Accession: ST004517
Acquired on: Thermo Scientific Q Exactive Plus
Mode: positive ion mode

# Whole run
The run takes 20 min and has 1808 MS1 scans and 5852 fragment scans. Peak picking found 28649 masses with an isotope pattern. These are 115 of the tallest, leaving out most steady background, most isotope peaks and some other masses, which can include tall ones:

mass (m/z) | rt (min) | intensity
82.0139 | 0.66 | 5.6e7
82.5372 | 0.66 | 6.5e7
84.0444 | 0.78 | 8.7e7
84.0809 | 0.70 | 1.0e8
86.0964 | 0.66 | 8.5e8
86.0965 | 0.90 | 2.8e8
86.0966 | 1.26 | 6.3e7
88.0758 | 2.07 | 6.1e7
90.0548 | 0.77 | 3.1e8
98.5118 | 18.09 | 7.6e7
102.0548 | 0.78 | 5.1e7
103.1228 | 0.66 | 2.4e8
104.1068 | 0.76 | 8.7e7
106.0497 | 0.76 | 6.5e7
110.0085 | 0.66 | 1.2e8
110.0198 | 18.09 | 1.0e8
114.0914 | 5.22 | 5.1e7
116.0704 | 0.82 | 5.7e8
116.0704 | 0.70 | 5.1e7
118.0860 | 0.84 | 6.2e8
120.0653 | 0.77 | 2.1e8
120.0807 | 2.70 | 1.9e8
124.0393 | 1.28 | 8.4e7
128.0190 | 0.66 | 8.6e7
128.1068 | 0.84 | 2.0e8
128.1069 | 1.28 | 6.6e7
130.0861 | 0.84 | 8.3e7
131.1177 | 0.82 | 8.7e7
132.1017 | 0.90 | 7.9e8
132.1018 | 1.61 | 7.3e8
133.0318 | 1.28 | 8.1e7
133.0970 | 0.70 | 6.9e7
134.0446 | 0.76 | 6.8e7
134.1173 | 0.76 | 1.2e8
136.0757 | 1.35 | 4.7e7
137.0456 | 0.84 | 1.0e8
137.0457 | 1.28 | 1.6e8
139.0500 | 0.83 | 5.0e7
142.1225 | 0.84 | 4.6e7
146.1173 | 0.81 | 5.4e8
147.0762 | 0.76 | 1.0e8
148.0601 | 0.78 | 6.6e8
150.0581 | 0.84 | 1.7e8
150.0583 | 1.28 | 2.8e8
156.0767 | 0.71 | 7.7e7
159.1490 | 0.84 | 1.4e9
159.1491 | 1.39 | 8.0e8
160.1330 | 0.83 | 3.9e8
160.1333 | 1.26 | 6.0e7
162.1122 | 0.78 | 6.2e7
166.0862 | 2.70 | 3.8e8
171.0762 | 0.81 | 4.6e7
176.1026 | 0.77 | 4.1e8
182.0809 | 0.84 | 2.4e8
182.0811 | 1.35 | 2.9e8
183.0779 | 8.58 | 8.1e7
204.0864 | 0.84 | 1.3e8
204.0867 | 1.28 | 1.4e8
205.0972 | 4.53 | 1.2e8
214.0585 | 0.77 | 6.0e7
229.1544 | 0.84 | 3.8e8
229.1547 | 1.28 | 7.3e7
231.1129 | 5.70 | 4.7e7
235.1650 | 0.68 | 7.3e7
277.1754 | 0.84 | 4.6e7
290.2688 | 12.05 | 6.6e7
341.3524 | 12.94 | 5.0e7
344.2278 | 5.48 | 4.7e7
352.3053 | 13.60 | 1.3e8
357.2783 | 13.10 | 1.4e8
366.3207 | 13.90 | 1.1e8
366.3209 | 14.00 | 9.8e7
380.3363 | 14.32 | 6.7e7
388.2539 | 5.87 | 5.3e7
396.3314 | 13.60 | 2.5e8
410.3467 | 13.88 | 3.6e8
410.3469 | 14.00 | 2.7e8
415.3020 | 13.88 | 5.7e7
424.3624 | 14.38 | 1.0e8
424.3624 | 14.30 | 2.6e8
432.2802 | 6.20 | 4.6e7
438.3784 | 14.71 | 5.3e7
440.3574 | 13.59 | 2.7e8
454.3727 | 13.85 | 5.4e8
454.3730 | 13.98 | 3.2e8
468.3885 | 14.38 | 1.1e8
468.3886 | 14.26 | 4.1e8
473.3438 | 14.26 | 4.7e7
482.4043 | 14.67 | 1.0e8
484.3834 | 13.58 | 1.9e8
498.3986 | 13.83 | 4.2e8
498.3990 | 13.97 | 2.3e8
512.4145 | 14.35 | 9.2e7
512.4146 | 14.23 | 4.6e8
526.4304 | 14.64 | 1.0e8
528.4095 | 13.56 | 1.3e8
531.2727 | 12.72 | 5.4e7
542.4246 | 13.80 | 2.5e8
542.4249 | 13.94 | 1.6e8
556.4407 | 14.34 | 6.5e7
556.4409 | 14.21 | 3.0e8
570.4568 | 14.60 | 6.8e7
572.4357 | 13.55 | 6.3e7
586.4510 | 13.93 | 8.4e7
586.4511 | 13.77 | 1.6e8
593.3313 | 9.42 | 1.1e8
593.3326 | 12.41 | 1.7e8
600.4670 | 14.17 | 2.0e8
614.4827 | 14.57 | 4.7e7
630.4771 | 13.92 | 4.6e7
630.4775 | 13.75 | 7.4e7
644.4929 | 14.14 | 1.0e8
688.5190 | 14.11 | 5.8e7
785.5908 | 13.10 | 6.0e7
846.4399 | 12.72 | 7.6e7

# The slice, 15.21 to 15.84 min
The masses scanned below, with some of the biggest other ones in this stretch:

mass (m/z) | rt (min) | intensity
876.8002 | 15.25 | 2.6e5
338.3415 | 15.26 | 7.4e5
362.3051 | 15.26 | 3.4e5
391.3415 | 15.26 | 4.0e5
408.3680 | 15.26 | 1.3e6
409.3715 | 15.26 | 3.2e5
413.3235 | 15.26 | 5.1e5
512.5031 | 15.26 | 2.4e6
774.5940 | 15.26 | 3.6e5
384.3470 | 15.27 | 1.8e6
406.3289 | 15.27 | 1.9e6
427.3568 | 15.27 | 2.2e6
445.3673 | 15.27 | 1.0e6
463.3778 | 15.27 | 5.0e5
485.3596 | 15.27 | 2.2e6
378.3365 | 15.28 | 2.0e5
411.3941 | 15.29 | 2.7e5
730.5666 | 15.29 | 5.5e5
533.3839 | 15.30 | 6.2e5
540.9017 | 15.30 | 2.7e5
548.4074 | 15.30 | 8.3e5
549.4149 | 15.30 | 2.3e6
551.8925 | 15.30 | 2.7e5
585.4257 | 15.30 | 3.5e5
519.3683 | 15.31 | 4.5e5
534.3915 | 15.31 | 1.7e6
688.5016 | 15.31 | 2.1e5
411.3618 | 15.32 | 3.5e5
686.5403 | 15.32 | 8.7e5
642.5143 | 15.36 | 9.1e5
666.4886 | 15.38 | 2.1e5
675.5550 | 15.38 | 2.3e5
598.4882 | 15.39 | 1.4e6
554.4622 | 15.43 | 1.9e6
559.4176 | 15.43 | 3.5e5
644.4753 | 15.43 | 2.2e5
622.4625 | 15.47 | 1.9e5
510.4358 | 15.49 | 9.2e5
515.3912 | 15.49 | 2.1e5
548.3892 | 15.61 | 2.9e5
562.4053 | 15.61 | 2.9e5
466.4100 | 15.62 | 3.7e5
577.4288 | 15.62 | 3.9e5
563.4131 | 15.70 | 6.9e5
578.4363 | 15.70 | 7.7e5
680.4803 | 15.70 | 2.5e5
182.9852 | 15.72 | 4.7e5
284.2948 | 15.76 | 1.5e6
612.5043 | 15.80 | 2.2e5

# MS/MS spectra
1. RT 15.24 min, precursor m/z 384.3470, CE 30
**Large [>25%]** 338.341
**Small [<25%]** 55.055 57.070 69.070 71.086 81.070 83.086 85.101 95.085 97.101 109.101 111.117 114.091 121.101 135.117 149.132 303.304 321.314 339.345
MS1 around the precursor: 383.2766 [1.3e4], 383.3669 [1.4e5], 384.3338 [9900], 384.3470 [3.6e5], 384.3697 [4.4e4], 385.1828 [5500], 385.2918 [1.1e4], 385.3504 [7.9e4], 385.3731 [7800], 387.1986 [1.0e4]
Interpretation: Likely formula C23H45NO3 ([M+H]+, ion C23H46NO3+).
Peaks: 338.341 = C22H44NO+; 321.314 = C22H41O+; 303.304 = C22H39+; 149.132 = C11H17+; 135.117 = C10H15+; 121.101 = C9H13+; 114.091 = C6H12NO+; 111.117 = C8H15+; 109.101 = C8H13+; 97.101 = C7H13+; 95.085 = C7H11+; 85.101 = C6H13+; 83.086 = C6H11+; 81.070 = C6H9+; 71.086 = C5H11+; 69.070 = C5H9+; 57.070 = C4H9+; 55.055 = C4H7+

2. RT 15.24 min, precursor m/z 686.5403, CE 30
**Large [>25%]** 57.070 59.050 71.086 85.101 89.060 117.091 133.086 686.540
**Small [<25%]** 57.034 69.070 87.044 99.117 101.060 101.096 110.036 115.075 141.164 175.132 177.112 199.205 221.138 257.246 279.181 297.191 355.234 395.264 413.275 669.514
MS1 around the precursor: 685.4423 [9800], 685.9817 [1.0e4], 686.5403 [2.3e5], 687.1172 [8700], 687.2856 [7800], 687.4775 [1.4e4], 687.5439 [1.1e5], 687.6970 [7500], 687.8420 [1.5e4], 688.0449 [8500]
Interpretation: Likely formula C35H72O11 ([M+NH4]+, ion C35H76NO11+). Class: Organooxygen compounds.
Peaks: 686.540 = C35H76NO11+ (precursor); 669.514 = C35H73O11+; 413.275 = C19H41O9+; 355.234 = C16H35O8+; 297.191 = C13H29O7+; 279.181 = C13H27O6+; 221.138 = C10H21O5+; 199.205 = C13H27O+; 177.112 = C8H17O4+; 175.132 = C9H19O3+; 141.164 = C10H21+; 133.086 = C6H13O3+; 117.091 = C6H13O2+; 115.075 = C6H11O2+; 101.096 = C6H13O+; 101.060 = C5H9O2+; 99.117 = C7H15+; 89.060 = C4H9O2+; 87.044 = C4H7O2+; 85.101 = C6H13+; 71.086 = C5H11+; 69.070 = C5H9+; 59.050 = C3H7O+; 57.070 = C4H9+; 57.034 = C3H5O+
Chance of each structure for C35H72O11 [M+NH4]+: CCCCCCCCCCOCC(C)OCC(C)OCC(C)OCC(C)OCC(C)OCCOCCOCCOCCOCCO (in silico) (20%); other (80%)

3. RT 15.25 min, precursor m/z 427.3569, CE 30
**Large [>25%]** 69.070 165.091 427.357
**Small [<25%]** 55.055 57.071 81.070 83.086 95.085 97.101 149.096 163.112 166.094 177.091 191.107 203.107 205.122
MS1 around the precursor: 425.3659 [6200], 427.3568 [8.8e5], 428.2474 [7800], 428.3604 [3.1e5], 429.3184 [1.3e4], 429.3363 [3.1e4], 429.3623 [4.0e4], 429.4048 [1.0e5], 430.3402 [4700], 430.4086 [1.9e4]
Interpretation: Ion formula C29H47O2+; adduct and structure open. Class: Prenol lipids.
Peaks: 427.357 = C29H47O2+ (precursor); 205.122 = C13H17O2+; 203.107 = C13H15O2+; 191.107 = C12H15O2+; 177.091 = C11H13O2+; 165.091 = C10H13O2+; 163.112 = C11H15O+; 149.096 = C10H13O+; 97.101 = C7H13+; 95.085 = C7H11+; 83.086 = C6H11+; 81.070 = C6H9+; 69.070 = C5H9+; 57.071 = C4H9+; 55.055 = C4H7+

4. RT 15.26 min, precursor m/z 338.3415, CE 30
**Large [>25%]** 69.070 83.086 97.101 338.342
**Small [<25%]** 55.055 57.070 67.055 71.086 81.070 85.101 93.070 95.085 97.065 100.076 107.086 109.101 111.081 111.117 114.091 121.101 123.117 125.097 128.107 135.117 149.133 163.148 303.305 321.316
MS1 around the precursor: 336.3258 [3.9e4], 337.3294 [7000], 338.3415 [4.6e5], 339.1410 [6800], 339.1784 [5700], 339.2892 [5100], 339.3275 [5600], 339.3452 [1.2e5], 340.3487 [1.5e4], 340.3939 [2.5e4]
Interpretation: Appears at about the same time as scan 1, whose fragments include this mass, so it may be a piece broken off in the ion source. From this scan alone: Ion formula C22H44NO+; adduct and structure open. Class: Fatty Acyls.
Peaks: 338.342 = C22H44NO+ (precursor); 321.316 = C22H41O+; 303.305 = C22H39+; 163.148 = C12H19+; 149.133 = C11H17+; 135.117 = C10H15+; 128.107 = C7H14NO+; 125.097 = C8H13O+; 123.117 = C9H15+; 121.101 = C9H13+; 114.091 = C6H12NO+; 111.117 = C8H15+; 111.081 = C7H11O+; 109.101 = C8H13+; 107.086 = C8H11+; 100.076 = C5H10NO+; 97.101 = C7H13+; 97.065 = C6H9O+; 95.085 = C7H11+; 93.070 = C7H9+; 85.101 = C6H13+; 83.086 = C6H11+; 81.070 = C6H9+; 71.086 = C5H11+; 69.070 = C5H9+; 67.055 = C5H7+; 57.070 = C4H9+; 55.055 = C4H7+

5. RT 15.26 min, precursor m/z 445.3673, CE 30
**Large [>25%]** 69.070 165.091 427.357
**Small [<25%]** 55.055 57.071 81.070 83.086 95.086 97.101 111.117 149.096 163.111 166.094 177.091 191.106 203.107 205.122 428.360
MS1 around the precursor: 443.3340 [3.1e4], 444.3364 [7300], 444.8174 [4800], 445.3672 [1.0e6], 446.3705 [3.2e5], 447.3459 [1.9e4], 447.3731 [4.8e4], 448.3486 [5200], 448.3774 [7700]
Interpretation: Ion formula C29H49O3+; adduct and structure open. Class: Prenol lipids.
Peaks: 427.357 = C29H47O2+; 205.122 = C13H17O2+; 203.107 = C13H15O2+; 191.106 = C12H15O2+; 177.091 = C11H13O2+; 165.091 = C10H13O2+; 163.111 = C11H15O+; 149.096 = C10H13O+; 111.117 = C8H15+; 97.101 = C7H13+; 95.086 = C7H11+; 83.086 = C6H11+; 81.070 = C6H9+; 69.070 = C5H9+; 57.071 = C4H9+; 55.055 = C4H7+

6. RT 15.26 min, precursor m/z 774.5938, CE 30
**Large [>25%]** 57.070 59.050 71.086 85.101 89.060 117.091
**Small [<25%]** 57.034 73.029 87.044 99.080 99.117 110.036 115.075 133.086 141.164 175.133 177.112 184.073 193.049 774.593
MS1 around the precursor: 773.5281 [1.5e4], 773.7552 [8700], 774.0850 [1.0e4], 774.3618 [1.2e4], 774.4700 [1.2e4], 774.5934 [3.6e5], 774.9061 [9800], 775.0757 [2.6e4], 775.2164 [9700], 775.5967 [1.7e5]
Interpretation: Likely formula C39H80O13 ([M+NH4]+, ion C39H84NO13+).
Peaks: 774.593 = C39H84NO13+ (precursor); 193.049 = C10H9O4+; 177.112 = C8H17O4+; 175.133 = C9H19O3+; 141.164 = C10H21+; 133.086 = C6H13O3+; 117.091 = C6H13O2+; 115.075 = C6H11O2+; 99.117 = C7H15+; 99.080 = C6H11O+; 89.060 = C4H9O2+; 87.044 = C4H7O2+; 85.101 = C6H13+; 73.029 = C3H5O2+; 71.086 = C5H11+; 59.050 = C3H7O+; 57.070 = C4H9+; 57.034 = C3H5O+
Chance of each structure for C39H80O13 [M+NH4]+: CCCCCCCCCCOCC(C)OCC(C)OCC(C)OCC(C)OCC(C)OCCOCCOCCOCCOCCOCCOCCO (in silico) (21%); other (79%)

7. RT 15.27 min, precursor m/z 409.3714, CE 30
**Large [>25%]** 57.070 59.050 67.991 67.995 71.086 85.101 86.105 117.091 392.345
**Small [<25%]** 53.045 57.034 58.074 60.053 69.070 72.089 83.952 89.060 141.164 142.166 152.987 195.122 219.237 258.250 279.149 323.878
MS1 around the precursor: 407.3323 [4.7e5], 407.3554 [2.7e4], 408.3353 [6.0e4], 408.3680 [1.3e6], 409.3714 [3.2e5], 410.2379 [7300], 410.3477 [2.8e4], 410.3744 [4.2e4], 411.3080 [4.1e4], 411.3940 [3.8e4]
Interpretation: Losses from the precursor: NH3 to 392.345. Small ions: 141.164 C10H21+, 117.091 C6H13O2+, 89.060 C4H9O2+, 85.101 C6H13+, 71.086 C5H11+, 69.070 C5H9+, 59.050 C3H7O+, 57.070 C4H9+, 57.034 C3H5O+.

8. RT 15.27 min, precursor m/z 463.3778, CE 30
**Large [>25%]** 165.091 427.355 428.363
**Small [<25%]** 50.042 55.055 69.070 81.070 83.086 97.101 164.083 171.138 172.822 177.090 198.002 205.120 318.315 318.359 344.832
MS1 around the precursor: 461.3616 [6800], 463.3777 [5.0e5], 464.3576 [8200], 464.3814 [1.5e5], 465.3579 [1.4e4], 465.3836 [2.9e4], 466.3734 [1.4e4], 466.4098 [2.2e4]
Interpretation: Likely formula C29H50O4 ([M+H]+, ion C29H51O4+). Class: Prenol lipids.
Peaks: 428.363 = C29H48O2+•; 427.355 = C29H47O2+; 177.090 = C11H13O2+; 171.138 = C10H19O2+; 165.091 = C10H13O2+; 97.101 = C7H13+; 83.086 = C6H11+; 81.070 = C6H9+; 69.070 = C5H9+; 55.055 = C4H7+
Chance of each structure for C29H50O4 [M+H]+: Cc1c(C)c2c(c(C)c1O)CCC(C)(CCCC(C)CCCC(C)(O)CCCC(C)(C)O)O2 (45%); Cc1c(C)c2c(c(C)c1O)CCC(C)(CCCC(C)CC(O)CC(C)CCCC(C)(C)O)O2 (7%); CC1=C(C)C(=O)C(CCC(C)(O)CCCC(C)CCCC(C)CCCC(C)CO)=C(C)C1=O (4%); other (44%)

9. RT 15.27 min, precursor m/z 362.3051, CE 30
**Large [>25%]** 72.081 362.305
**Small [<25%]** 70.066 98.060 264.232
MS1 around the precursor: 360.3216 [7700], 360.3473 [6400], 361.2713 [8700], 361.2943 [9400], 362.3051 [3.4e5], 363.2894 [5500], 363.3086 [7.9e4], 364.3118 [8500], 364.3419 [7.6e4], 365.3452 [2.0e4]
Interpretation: Ion formula C23H40NO2+; adduct and structure open. Class: Pyrrolidines.
Peaks: 362.305 = C23H40NO2+ (precursor); 264.232 = C17H30NO+; 98.060 = C5H8NO+; 72.081 = C4H10N+; 70.066 = C4H8N+

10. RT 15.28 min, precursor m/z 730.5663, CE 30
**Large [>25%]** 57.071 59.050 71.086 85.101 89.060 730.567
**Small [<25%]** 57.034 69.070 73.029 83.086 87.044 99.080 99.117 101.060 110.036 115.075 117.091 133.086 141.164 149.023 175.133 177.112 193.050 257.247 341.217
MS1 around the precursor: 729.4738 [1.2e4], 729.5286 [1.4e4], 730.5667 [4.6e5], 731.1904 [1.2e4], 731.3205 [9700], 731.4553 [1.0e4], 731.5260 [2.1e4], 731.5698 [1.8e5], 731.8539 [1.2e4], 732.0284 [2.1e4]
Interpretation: Likely formula C37H76O12 ([M+NH4]+, ion C37H80NO12+). Class: Organooxygen compounds.
Peaks: 730.567 = C37H80NO12+ (precursor); 341.217 = C15H33O8+; 257.247 = C16H33O2+; 193.050 = C10H9O4+; 177.112 = C8H17O4+; 175.133 = C9H19O3+; 149.023 = C8H5O3+; 141.164 = C10H21+; 133.086 = C6H13O3+; 117.091 = C6H13O2+; 115.075 = C6H11O2+; 101.060 = C5H9O2+; 99.117 = C7H15+; 99.080 = C6H11O+; 89.060 = C4H9O2+; 87.044 = C4H7O2+; 85.101 = C6H13+; 83.086 = C6H11+; 73.029 = C3H5O2+; 71.086 = C5H11+; 69.070 = C5H9+; 59.050 = C3H7O+; 57.071 = C4H9+; 57.034 = C3H5O+
Chance of each structure for C37H76O12 [M+NH4]+: CCCCCCCCCCOCC(C)OCC(C)OCC(C)OCC(C)OCC(C)OCCOCCOCCOCCOCCOCCO (in silico) (21%); other (79%)

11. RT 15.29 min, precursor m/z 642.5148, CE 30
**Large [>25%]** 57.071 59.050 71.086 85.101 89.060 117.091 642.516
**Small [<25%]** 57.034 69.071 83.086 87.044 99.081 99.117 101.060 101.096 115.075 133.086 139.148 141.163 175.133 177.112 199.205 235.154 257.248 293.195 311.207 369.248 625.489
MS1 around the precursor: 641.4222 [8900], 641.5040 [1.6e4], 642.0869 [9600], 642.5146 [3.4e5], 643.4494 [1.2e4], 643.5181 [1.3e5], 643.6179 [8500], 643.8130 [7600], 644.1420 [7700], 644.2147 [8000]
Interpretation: Likely formula C33H68O10 ([M+NH4]+, ion C33H72NO10+). Class: Organooxygen compounds.
Peaks: 642.516 = C33H72NO10+ (precursor); 625.489 = C33H69O10+; 369.248 = C17H37O8+; 311.207 = C14H31O7+; 293.195 = C14H29O6+; 257.248 = C16H33O2+; 235.154 = C11H23O5+; 199.205 = C13H27O+; 177.112 = C8H17O4+; 175.133 = C9H19O3+; 141.163 = C10H21+; 139.148 = C10H19+; 133.086 = C6H13O3+; 117.091 = C6H13O2+; 115.075 = C6H11O2+; 101.096 = C6H13O+; 101.060 = C5H9O2+; 99.117 = C7H15+; 99.081 = C6H11O+; 89.060 = C4H9O2+; 87.044 = C4H7O2+; 85.101 = C6H13+; 83.086 = C6H11+; 71.086 = C5H11+; 69.071 = C5H9+; 59.050 = C3H7O+; 57.071 = C4H9+; 57.034 = C3H5O+
Chance of each structure for C33H68O10 [M+NH4]+: CCCCCCCCCCOCC(C)OCC(C)OCC(C)OCC(C)OCC(C)OCCOCCOCCOCCO (in silico) (21%); other (79%)

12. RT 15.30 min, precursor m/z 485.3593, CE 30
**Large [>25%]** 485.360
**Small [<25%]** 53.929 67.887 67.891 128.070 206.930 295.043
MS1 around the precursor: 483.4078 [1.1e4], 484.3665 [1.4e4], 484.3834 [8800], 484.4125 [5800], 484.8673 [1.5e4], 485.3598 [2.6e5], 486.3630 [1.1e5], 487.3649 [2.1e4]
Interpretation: Elutes with scan 8, and together they fit one molecule, C29H50O4, as [M+H]+ there and [M+Na]+ here. The ion is then C29H50NaO4+.

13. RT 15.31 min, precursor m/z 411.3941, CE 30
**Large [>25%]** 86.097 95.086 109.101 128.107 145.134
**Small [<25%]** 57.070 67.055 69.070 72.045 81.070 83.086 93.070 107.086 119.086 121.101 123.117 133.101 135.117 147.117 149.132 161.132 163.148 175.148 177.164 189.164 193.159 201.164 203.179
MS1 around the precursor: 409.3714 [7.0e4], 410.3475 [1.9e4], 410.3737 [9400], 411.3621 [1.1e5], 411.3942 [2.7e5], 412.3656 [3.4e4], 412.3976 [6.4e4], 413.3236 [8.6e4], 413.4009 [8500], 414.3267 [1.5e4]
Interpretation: Tentative formulas, best first: C25H51N2O2+ 0.84. Top candidate: [M+H]+ of C25H50N2O2. If C25H51N2O2+: fragments: 203.179 C15H23+, 201.164 C15H21+, 193.159 C13H21O+, 189.164 C14H21+, 177.164 C13H21+, 175.148 C13H19+, 163.148 C12H19+, 161.132 C12H17+, 149.132 C11H17+, 147.117 C11H15+, 145.134 C7H17N2O+, 135.117 C10H15+, 133.101 C10H13+, 128.107 C7H14NO+, 123.117 C9H15+, 121.101 C9H13+, 119.086 C9H11+, 109.101 C8H13+, 107.086 C8H11+, 95.086 C7H11+, 93.070 C7H9+, 86.097 C5H12N+, 83.086 C6H11+, 81.070 C6H9+, 72.045 C3H6NO+, 69.070 C5H9+, 67.055 C5H7+, 57.070 C4H9+.

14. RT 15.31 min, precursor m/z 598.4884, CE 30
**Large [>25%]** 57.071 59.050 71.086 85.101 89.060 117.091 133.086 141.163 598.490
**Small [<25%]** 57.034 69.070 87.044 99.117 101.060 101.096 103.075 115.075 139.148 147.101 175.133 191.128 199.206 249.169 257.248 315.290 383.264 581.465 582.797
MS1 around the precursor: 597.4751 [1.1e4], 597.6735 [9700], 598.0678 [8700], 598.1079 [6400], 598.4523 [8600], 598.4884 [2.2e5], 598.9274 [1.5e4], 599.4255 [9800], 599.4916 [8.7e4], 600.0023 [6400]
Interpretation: Likely formula C31H64O9 ([M+NH4]+, ion C31H68NO9+). Class: Organooxygen compounds.
Peaks: 598.490 = C31H68NO9+ (precursor); 383.264 = C18H39O8+; 315.290 = C19H39O3+; 257.248 = C16H33O2+; 249.169 = C12H25O5+; 199.206 = C13H27O+; 191.128 = C9H19O4+; 175.133 = C9H19O3+; 147.101 = C7H15O3+; 141.163 = C10H21+; 139.148 = C10H19+; 117.091 = C6H13O2+; 115.075 = C6H11O2+; 103.075 = C5H11O2+; 101.096 = C6H13O+; 101.060 = C5H9O2+; 99.117 = C7H15+; 87.044 = C4H7O2+; 85.101 = C6H13+; 71.086 = C5H11+; 69.070 = C5H9+; 59.050 = C3H7O+; 57.071 = C4H9+; 57.034 = C3H5O+
Chance of each structure for C31H64O9 [M+NH4]+: CCCCCCCCCCOCC(C)OCC(C)OCC(C)OCC(C)OCC(C)OCCOCCOCCO (in silico) (13%); other (87%)

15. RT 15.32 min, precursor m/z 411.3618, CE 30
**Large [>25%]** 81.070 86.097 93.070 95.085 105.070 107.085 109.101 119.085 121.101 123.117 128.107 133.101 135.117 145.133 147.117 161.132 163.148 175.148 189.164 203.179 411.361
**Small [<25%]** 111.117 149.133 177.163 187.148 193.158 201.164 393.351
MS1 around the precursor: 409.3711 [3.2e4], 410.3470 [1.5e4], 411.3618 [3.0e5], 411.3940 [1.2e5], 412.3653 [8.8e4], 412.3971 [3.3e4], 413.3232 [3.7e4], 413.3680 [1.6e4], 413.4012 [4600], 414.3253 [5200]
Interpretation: Losses from the precursor: H2O to 393.351. Small ions: 163.148 C12H19+, 161.132 C12H17+, 149.133 C11H17+, 147.117 C11H15+, 145.133 C7H17N2O+, 135.117 C10H15+, 133.101 C10H13+, 128.107 C7H14NO+, 123.117 C9H15+, 121.101 C9H13+, 119.085 C9H11+, 111.117 C8H15+, 109.101 C8H13+, 107.085 C8H11+, 105.070 C8H9+, 95.085 C7H11+, 93.070 C7H9+, 86.097 C5H12N+, 81.070 C6H9+.

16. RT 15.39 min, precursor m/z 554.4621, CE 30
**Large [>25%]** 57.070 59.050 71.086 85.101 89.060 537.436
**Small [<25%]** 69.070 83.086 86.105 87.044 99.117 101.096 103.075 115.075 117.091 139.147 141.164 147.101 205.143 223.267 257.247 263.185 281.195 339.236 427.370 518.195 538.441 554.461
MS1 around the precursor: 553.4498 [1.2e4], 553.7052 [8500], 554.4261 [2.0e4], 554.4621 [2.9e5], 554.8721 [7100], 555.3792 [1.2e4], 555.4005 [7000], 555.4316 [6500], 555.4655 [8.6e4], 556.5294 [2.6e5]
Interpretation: Likely formula C29H60O8 ([M+NH4]+, ion C29H64NO8+). Class: Organooxygen compounds.
Peaks: 554.461 = C29H64NO8+ (precursor); 537.436 = C29H61O8+; 281.195 = C13H29O6+; 263.185 = C13H27O5+; 257.247 = C16H33O2+; 205.143 = C10H21O4+; 147.101 = C7H15O3+; 141.164 = C10H21+; 117.091 = C6H13O2+; 115.075 = C6H11O2+; 103.075 = C5H11O2+; 101.096 = C6H13O+; 99.117 = C7H15+; 87.044 = C4H7O2+; 85.101 = C6H13+; 83.086 = C6H11+; 71.086 = C5H11+; 69.070 = C5H9+; 59.050 = C3H7O+; 57.070 = C4H9+
Chance of each structure for C29H60O8 [M+NH4]+: CCCCCCCCCCOCC(C)OCC(C)OCC(C)OCC(C)OCC(C)OCCOCCO (in silico) (22%); other (78%)

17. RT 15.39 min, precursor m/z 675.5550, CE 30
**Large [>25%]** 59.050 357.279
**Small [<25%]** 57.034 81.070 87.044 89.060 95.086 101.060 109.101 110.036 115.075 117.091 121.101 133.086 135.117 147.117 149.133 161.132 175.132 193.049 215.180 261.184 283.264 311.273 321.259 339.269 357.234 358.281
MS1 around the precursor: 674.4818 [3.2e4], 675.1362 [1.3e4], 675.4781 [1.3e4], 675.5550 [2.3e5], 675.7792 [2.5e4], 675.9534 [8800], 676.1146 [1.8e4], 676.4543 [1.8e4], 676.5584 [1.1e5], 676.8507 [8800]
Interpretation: Tentative composition C42H75O6+.
Peaks: 357.279 = C24H37O2+; 339.269 = C24H35O+; 321.259 = C24H33+; 311.273 = C23H35+; 283.264 = C18H35O2+; 261.184 = C17H25O2+; 215.180 = C16H23+; 193.049 = C10H9O4+; 175.132 = C9H19O3+; 161.132 = C12H17+; 149.133 = C11H17+; 147.117 = C11H15+; 135.117 = C10H15+; 121.101 = C9H13+; 117.091 = C6H13O2+; 115.075 = C6H11O2+; 109.101 = C8H13+; 101.060 = C5H9O2+; 95.086 = C7H11+; 87.044 = C4H7O2+; 81.070 = C6H9+; 59.050 = C3H7O+; 57.034 = C3H5O+

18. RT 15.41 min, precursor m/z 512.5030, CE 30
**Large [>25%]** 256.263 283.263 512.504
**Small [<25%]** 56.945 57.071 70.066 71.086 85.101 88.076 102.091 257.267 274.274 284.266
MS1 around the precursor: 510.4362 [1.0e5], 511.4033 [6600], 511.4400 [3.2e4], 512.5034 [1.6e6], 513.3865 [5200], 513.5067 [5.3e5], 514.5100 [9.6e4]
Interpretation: Ion formula C32H66NO3+; adduct and structure open. A better scan would help confirm this.
Peaks: 512.504 = C32H66NO3+ (precursor); 283.263 = C18H35O2+; 274.274 = C16H36NO2+; 256.263 = C16H34NO+; 102.091 = C5H12NO+; 88.076 = C4H10NO+; 85.101 = C6H13+; 71.086 = C5H11+; 70.066 = C4H8N+; 57.071 = C4H9+

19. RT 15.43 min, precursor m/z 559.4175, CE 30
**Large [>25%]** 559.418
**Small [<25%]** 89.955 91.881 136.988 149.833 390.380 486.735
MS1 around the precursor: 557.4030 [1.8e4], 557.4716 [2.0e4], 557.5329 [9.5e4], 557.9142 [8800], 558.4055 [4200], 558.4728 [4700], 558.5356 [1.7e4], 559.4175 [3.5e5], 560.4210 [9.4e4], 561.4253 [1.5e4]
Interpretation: Comes out with scan 16, and the two masses fit one molecule, C29H60O8, as [M+NH4]+ there and [M+Na]+ here. So this ion is probably C29H60NaO8+.

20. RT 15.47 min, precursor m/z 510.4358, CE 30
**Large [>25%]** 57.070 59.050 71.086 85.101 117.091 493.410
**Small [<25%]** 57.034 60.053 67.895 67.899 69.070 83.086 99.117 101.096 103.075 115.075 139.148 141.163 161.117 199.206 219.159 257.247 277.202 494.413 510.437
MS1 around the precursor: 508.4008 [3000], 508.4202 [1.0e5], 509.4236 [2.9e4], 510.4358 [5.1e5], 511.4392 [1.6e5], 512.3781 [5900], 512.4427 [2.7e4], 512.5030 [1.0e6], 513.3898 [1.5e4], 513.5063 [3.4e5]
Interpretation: Likely formula C27H56O7 ([M+NH4]+, ion C27H60NO7+). Class: Organooxygen compounds.
Peaks: 510.437 = C27H60NO7+ (precursor); 493.410 = C27H57O7+; 277.202 = C14H29O5+; 257.247 = C16H33O2+; 219.159 = C11H23O4+; 199.206 = C13H27O+; 161.117 = C8H17O3+; 141.163 = C10H21+; 139.148 = C10H19+; 117.091 = C6H13O2+; 115.075 = C6H11O2+; 103.075 = C5H11O2+; 101.096 = C6H13O+; 99.117 = C7H15+; 85.101 = C6H13+; 83.086 = C6H11+; 71.086 = C5H11+; 69.070 = C5H9+; 59.050 = C3H7O+; 57.070 = C4H9+; 57.034 = C3H5O+

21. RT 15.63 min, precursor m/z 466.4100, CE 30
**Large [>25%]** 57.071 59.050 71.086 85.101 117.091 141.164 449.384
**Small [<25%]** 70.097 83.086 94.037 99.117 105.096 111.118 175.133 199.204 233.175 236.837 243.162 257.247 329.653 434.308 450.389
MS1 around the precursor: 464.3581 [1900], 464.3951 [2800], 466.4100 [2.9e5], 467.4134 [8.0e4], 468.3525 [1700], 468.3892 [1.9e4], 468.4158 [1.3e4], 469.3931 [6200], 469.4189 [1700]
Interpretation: Likely formula C25H52O6 ([M+NH4]+, ion C25H56NO6+). Class: Organooxygen compounds.
Peaks: 449.384 = C25H53O6+; 233.175 = C12H25O4+; 175.133 = C9H19O3+; 141.164 = C10H21+; 117.091 = C6H13O2+; 111.118 = C8H15+; 99.117 = C7H15+; 85.101 = C6H13+; 83.086 = C6H11+; 71.086 = C5H11+; 59.050 = C3H7O+; 57.071 = C4H9+
Chance of each structure for C25H52O6 [M+NH4]+: CCCCCCCCCCOC(C)COC(C)COC(C)COC(C)COC(C)CO (17%); CCCCCCCCCCOCC(C)OCC(C)OCC(C)OCC(C)OCC(C)O (in silico) (16%); other (67%)

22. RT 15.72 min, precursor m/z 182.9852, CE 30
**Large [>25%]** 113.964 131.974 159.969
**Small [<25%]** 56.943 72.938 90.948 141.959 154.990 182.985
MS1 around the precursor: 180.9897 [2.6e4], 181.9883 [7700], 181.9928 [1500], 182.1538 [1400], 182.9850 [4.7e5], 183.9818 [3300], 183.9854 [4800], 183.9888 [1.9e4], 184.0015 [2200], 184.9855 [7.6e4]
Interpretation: Reads as inorganic or metal-containing ion.

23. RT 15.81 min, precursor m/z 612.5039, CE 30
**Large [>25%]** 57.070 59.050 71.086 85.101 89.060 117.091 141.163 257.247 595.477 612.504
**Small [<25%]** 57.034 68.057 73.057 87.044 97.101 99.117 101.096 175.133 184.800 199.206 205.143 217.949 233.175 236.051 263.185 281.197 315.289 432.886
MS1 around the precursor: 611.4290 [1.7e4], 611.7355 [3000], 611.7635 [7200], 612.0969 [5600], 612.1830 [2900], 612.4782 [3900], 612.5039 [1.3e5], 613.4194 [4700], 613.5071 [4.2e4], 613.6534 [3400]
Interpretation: Tentative composition C32H70NO9+. This spectrum alone may not be enough to confirm it.
Peaks: 612.504 = C32H70NO9+ (precursor); 595.477 = C32H67O9+; 315.289 = C19H39O3+; 263.185 = C13H27O5+; 257.247 = C16H33O2+; 233.175 = C12H25O4+; 205.143 = C10H21O4+; 199.206 = C13H27O+; 175.133 = C9H19O3+; 141.163 = C10H21+; 117.091 = C6H13O2+; 101.096 = C6H13O+; 99.117 = C7H15+; 97.101 = C7H13+; 87.044 = C4H7O2+; 85.101 = C6H13+; 71.086 = C5H11+; 59.050 = C3H7O+; 57.070 = C4H9+; 57.034 = C3H5O+
Chance of each structure for C32H66O9 [M+NH4]+: CCCCCCCCCCCCCCCCOCCOCCOCCOCCOCCOCCOCCOCCO (27%); other (73%)

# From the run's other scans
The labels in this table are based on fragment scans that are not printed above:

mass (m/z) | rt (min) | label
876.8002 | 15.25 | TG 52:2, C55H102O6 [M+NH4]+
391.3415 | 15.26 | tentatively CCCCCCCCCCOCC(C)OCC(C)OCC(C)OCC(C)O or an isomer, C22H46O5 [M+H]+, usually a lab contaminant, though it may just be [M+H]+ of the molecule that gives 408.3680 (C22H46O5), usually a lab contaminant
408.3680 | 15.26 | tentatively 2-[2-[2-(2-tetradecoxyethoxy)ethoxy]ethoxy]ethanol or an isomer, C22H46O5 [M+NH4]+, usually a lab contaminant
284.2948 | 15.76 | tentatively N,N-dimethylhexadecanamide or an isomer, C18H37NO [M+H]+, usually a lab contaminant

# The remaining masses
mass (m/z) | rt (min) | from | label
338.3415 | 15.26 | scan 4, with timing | C22H44NO+, probably an in-source fragment of the molecule that gives 384.3470 (C23H45NO3)
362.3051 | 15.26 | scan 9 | C23H40NO2+
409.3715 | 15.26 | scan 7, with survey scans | probably an isotope peak of 408.3680
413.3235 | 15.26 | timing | probably [M+Na]+ of the molecule that gives 408.3680 (C22H46O5), usually a lab contaminant
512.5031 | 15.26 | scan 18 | probably C32H66NO3+
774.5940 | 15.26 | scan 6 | probably C39H80O13 [M+NH4]+
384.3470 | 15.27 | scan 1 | probably C23H45NO3 [M+H]+
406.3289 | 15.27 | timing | probably [M+Na]+ of the molecule that gives 384.3470 (C23H45NO3)
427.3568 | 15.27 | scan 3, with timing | probably [M+H-2H2O]+ of the molecule that gives 463.3778 (C29H50O4)
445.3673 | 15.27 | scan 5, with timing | probably [M+H-H2O]+ of the molecule that gives 463.3778 (C29H50O4)
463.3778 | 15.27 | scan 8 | probably C29H50O4 [M+H]+
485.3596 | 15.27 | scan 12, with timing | probably [M+Na]+ of the molecule that gives 463.3778 (C29H50O4)
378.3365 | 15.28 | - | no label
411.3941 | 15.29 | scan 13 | no label
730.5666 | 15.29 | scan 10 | probably C37H76O12 [M+NH4]+
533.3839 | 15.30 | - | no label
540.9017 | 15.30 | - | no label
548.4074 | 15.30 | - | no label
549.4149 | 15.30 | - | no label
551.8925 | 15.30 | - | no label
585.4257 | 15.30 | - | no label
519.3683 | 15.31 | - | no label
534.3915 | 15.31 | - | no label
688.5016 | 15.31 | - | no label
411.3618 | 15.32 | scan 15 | no label
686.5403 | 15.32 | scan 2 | probably C35H72O11 [M+NH4]+
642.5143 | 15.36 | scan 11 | probably C33H68O10 [M+NH4]+
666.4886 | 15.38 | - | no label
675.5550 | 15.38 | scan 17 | tentatively C42H75O6+
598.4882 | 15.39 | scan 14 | probably C31H64O9 [M+NH4]+
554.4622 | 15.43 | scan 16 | probably C29H60O8 [M+NH4]+
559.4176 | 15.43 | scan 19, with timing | probably [M+Na]+ of the molecule that gives 554.4622 (C29H60O8)
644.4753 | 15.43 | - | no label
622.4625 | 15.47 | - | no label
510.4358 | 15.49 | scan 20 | probably C27H56O7 [M+NH4]+
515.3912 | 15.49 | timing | probably [M+Na]+ of the molecule that gives 510.4358 (C27H56O7)
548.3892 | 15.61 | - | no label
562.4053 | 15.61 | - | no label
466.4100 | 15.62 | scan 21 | probably C25H52O6 [M+NH4]+
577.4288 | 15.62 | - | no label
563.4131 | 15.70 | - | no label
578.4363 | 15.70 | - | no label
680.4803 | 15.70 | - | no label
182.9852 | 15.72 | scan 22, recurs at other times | probably an inorganic or metal-containing ion (perhaps background, or a peak's tail)
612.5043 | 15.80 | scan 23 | tentatively C32H70NO9+

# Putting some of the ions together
- At 15.26 min, 2 masses probably come from one molecule, tentatively 2-[2-[2-(2-tetradecoxyethoxy)ethoxy]ethoxy]ethanol or an isomer (C22H46O5), usually a lab contaminant: 408.3680 [M+NH4]+ and 413.3235 [M+Na]+.
- At 15.27 min, 3 masses probably come from one molecule, C23H45NO3: 384.3470 [M+H]+, 406.3289 [M+Na]+ and 338.3415 fragment.
- At 15.27 min, 4 masses probably come from one molecule, C29H50O4: 463.3778 [M+H]+, 485.3596 [M+Na]+, 445.3673 [M+H-H2O]+ and 427.3568 [M+H-2H2O]+.
- At 15.43 min, 2 masses probably come from one molecule, C29H60O8: 554.4622 [M+NH4]+ and 559.4176 [M+Na]+.
- At 15.49 min, 2 masses probably come from one molecule, C27H56O7: 510.4358 [M+NH4]+ and 515.3912 [M+Na]+.